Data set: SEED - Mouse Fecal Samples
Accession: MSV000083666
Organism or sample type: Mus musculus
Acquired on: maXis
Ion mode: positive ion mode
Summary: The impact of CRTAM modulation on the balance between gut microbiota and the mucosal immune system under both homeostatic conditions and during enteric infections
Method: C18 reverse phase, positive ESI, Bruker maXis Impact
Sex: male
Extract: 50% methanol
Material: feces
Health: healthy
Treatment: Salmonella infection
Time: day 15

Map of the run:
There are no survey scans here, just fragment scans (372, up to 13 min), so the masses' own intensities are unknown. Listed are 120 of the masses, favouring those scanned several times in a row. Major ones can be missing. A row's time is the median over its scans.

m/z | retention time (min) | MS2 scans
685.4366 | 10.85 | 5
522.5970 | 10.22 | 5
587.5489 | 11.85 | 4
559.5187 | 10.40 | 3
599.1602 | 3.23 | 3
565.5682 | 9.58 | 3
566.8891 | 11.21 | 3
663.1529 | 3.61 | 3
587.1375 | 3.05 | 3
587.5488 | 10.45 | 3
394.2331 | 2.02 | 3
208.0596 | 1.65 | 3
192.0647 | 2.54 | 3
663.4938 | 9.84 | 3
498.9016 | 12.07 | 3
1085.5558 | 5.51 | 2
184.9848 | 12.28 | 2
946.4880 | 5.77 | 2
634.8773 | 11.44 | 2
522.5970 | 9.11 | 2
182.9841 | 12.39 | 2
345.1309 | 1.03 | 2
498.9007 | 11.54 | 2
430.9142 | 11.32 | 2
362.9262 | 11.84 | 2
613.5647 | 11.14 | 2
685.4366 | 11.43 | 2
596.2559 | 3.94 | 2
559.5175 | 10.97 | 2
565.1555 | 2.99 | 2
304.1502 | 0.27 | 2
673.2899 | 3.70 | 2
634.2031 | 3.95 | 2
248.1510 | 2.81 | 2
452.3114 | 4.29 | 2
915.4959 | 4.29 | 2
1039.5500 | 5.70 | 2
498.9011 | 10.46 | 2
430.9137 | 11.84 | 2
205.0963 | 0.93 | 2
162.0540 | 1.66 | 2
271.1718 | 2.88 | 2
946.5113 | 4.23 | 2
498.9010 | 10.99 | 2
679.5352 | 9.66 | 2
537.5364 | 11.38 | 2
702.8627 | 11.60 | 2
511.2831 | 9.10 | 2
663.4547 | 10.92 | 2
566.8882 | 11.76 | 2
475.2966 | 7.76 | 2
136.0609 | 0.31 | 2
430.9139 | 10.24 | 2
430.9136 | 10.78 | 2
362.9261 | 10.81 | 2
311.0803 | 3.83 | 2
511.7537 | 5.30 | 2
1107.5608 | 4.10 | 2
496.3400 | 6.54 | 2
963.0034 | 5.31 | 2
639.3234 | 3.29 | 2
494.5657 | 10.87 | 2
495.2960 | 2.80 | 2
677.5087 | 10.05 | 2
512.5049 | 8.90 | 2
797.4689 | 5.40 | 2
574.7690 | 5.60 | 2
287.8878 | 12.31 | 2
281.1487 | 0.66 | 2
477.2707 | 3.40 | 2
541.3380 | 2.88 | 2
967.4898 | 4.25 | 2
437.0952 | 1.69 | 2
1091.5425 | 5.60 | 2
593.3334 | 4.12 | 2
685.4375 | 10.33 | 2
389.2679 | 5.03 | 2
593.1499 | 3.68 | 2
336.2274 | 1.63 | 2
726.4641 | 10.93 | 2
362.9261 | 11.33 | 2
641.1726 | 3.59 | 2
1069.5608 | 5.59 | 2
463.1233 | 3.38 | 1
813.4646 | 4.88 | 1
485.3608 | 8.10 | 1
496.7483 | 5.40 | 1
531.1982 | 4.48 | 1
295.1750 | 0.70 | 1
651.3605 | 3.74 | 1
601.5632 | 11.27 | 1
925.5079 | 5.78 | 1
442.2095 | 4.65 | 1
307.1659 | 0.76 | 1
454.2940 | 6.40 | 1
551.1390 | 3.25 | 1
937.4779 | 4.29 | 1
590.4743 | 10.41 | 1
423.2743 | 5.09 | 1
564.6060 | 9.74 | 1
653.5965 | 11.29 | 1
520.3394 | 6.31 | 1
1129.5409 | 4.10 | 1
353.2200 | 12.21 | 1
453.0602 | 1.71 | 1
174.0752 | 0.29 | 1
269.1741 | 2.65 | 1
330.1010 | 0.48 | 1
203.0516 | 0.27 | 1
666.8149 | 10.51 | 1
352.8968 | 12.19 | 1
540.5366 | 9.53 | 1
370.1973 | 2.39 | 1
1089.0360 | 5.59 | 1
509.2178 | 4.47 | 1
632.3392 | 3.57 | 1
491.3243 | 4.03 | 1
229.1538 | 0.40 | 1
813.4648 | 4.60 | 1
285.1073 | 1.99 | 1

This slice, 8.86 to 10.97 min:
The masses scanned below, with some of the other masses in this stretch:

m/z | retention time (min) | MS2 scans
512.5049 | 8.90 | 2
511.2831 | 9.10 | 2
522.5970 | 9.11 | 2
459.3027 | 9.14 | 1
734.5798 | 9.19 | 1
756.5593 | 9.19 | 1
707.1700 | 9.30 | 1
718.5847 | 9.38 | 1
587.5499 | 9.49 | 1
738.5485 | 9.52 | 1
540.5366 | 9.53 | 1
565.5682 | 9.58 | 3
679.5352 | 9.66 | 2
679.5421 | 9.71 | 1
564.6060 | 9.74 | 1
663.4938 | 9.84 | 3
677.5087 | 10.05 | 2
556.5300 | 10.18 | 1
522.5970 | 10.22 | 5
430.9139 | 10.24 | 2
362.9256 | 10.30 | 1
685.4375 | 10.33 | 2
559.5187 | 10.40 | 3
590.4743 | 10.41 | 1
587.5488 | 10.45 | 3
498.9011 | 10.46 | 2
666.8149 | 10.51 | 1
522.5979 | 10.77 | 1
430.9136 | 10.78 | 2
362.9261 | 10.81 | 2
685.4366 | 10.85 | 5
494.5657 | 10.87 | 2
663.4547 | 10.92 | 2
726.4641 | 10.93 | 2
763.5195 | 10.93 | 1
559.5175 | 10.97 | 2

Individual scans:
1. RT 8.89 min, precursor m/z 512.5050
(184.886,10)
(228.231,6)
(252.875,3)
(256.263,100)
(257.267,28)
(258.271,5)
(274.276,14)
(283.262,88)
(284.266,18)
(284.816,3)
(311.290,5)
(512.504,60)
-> Ion formula C32H66NO3+; adduct and structure open. A better scan would help confirm this.
Peak assignments: m/z 228.231 C14H30NO+; m/z 256.263 C16H34NO+; m/z 283.262 C18H35O2+; m/z 512.504 C32H66NO3+ (precursor)

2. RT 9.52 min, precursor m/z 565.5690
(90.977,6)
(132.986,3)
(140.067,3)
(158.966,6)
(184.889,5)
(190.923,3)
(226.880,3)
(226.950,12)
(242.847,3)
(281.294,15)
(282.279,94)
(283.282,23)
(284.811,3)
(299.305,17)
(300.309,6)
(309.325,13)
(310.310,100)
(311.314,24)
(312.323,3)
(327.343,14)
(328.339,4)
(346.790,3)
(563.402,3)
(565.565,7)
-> Likely N-[2-(hexadecanoylamino)ethyl]octadecanamide, CCCCCCCCCCCCCCCCCC(=O)NCCNC(=O)CCCCCCCCCCCCCCC or a close isomer (C36H72N2O2, [M+H]+).
Peak assignments: m/z 281.294 C18H37N2+; m/z 282.279 C18H36NO+; m/z 299.305 C18H39N2O+; m/z 309.325 C20H41N2+; m/z 310.310 C20H40NO+; m/z 565.565 C36H73N2O2+ (precursor)

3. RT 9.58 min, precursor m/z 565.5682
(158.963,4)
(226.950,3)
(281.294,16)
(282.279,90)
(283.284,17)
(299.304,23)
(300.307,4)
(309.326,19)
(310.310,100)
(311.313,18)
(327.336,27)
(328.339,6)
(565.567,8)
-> Likely N-[2-(hexadecanoylamino)ethyl]octadecanamide, CCCCCCCCCCCCCCCCCC(=O)NCCNC(=O)CCCCCCCCCCCCCCC or a close isomer (C36H72N2O2, [M+H]+). Likely class: Fatty Acyls.
Peak assignments: m/z 281.294 C18H37N2+; m/z 282.279 C18H36NO+; m/z 299.304 C18H39N2O+; m/z 309.326 C20H41N2+; m/z 310.310 C20H40NO+; m/z 327.336 C20H43N2O+; m/z 565.567 C36H73N2O2+ (precursor)

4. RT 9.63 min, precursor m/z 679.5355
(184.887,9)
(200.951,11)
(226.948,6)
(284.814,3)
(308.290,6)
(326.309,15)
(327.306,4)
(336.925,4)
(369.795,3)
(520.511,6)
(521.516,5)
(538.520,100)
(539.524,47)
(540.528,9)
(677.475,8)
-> Tentatively the lipid PE-Cer 34:0;O3 (C36H75N2O7P, [M+H]+).

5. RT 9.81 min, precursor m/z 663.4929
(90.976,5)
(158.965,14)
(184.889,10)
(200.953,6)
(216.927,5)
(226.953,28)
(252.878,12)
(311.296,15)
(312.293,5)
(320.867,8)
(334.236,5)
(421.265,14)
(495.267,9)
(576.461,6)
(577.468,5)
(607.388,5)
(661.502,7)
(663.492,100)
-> Ion formula C36H68N2NaO7+; adduct and structure open. A better scan would help confirm this.

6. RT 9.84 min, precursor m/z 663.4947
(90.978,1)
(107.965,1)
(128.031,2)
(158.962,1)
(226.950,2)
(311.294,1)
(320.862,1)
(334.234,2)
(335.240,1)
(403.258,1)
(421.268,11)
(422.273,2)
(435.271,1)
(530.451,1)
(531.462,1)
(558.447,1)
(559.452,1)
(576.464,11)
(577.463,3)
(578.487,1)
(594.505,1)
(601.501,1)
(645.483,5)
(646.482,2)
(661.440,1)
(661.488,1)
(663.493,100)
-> Tentatively Topostin D (D640), CCCCCCCCCCCCCC(CC(=O)NCC(=O)NC(CO)C(=O)O)OC(=O)CCCCCCCCCCCC(C)C or a related isomer (C36H68N2O7, [M+Na]+).

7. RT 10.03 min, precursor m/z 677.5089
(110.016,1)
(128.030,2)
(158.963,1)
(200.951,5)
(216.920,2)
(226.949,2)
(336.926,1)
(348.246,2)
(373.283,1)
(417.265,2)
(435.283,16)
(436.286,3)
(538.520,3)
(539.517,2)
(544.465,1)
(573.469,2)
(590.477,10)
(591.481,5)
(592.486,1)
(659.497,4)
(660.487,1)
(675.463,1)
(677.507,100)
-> C37H70N2NaO7+; most likely C37H70N2O7 as [M+Na]+. No structure assigned.
Chance of each structure for C37H70N2O7 [M+Na]+: CC(C)CCCCCCCCCCCC(=O)OC(CCCCCCCCCCCC(C)C)CC(=O)NCC(=O)NC(CO)C(=O)O (48%); NAGlySer 15:0/17:0, CCCCCCCCCCCCCCC(=O)OC(CCCCCCCC)CCCCCCCC(=O)NCC(=O)NC(CO)C(=O)O (7%); CCCC(C)CCCCCCCCCC(CC(=O)NCC(=O)NC(CO)C(=O)O)OC(=O)CCCCCCCCCCCC(C)C (5%); something else (40%)
Peak assignments: m/z 128.030 C3H7NNaO3+; m/z 348.246 C19H35NNaO3+; m/z 373.283 C21H38N2NaO2+; m/z 435.283 C22H40N2NaO5+; m/z 538.520 C34H68NO3+; m/z 539.517 C36H68NaO+; m/z 573.469 C33H65O7+; m/z 590.477 C36H64NO5+; m/z 659.497 C37H68N2NaO6+ (H2O lost); m/z 677.507 C37H70N2NaO7+ (precursor)

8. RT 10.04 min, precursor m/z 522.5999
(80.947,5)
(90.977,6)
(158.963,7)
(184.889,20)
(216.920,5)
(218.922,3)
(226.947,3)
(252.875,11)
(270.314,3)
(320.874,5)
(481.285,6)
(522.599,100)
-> Likely inorganic or metal-containing ion.

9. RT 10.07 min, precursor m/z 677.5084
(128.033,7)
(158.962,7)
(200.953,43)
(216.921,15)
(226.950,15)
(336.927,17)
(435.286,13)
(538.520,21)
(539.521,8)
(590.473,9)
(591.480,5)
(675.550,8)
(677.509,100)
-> Ion formula C37H70N2NaO7+; adduct and structure open. A better scan would help confirm this.

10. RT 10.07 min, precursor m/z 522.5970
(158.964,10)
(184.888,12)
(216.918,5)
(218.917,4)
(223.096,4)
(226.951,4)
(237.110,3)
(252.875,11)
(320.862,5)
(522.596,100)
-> Likely inorganic or metal-containing ion.

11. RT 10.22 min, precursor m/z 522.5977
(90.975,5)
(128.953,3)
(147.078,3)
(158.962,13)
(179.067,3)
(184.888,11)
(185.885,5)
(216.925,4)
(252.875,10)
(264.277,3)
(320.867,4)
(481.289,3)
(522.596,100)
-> Likely inorganic or metal-containing ion.

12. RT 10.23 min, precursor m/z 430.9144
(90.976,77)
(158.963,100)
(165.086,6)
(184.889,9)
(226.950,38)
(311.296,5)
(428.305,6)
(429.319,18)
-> Likely salt cluster ion.

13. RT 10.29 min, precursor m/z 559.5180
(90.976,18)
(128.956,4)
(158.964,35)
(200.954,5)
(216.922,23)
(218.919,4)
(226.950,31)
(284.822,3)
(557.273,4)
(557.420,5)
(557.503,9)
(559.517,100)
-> Likely inorganic or metal-containing ion.

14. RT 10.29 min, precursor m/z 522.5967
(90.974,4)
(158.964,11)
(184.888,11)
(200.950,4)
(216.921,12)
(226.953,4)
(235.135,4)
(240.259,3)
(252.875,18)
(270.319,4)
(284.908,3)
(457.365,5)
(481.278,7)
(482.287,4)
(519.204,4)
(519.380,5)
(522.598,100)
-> Likely inorganic or metal-containing ion.

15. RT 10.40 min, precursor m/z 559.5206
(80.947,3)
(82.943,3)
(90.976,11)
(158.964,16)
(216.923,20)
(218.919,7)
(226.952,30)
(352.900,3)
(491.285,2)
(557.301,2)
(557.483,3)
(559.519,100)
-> Likely inorganic or metal-containing ion.

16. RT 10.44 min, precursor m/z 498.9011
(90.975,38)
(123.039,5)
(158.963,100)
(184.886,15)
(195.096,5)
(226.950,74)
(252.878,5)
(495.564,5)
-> Likely salt cluster ion.

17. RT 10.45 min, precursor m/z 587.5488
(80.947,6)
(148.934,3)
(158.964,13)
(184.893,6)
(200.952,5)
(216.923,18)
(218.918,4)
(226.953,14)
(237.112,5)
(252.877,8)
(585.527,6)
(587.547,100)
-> Likely inorganic or metal-containing ion.

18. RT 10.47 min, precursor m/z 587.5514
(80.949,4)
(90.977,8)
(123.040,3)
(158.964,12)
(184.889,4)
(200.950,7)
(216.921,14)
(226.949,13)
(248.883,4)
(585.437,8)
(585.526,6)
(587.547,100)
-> Likely inorganic or metal-containing ion.

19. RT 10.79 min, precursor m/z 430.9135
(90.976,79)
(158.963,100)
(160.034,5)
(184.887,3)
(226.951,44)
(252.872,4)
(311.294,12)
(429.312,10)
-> Likely salt cluster ion.

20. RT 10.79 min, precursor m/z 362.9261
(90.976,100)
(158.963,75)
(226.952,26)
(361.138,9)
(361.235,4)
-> Likely salt cluster ion.

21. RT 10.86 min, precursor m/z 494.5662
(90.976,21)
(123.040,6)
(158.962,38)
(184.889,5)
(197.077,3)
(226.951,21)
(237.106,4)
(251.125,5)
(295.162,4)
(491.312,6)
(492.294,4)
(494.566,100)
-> Likely inorganic or metal-containing ion. A better scan would help confirm this.

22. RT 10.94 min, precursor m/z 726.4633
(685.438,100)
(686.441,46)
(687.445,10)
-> Formula candidates: C35H68NO14+ 0.13.

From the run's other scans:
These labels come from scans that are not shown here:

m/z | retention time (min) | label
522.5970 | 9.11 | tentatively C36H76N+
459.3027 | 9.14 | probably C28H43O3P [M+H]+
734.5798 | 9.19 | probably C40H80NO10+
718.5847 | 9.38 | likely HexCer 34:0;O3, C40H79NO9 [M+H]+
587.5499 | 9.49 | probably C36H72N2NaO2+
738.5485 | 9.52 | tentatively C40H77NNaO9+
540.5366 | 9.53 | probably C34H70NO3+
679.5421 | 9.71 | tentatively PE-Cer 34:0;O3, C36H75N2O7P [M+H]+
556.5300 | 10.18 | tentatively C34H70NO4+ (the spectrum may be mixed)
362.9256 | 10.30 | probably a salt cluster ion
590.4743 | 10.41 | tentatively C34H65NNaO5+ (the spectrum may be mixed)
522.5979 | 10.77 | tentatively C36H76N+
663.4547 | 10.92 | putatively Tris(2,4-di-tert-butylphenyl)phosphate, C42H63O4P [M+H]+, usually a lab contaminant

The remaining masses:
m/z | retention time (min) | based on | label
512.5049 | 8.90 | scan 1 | probably C32H66NO3+
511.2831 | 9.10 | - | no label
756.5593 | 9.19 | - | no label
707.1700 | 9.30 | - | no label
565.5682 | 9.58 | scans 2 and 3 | likely N-[2-(hexadecanoylamino)ethyl]octadecanamide or an isomer, C36H72N2O2 [M+H]+, usually a lab contaminant
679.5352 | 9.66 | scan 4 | tentatively PE-Cer 34:0;O3, C36H75N2O7P [M+H]+
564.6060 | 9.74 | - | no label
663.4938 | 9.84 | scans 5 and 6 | tentatively Topostin D (D640) or an isomer, C36H68N2O7 [M+Na]+
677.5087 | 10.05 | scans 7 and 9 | probably C37H70N2O7 [M+Na]+
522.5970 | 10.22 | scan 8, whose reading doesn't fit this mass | no label
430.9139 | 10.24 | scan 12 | probably a salt cluster ion
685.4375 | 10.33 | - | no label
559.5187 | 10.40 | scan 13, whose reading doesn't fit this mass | no label
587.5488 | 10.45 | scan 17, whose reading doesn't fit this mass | no label
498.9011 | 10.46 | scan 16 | probably a salt cluster ion
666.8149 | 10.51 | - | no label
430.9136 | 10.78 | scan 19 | probably a salt cluster ion
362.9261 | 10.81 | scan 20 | probably a salt cluster ion
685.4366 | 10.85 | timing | probably [M+Na]+ of the molecule that gives 663.4547 (putatively Tris(2,4-di-tert-butylphenyl)phosphate), usually a lab contaminant
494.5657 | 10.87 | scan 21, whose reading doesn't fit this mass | no label
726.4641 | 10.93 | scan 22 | no label
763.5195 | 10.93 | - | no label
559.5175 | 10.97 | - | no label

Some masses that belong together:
- At 10.92 min, 2 masses probably come from one molecule, putatively Tris(2,4-di-tert-butylphenyl)phosphate (C42H63O4P), usually a lab contaminant: 663.4547 [M+H]+ and 685.4366 [M+Na]+.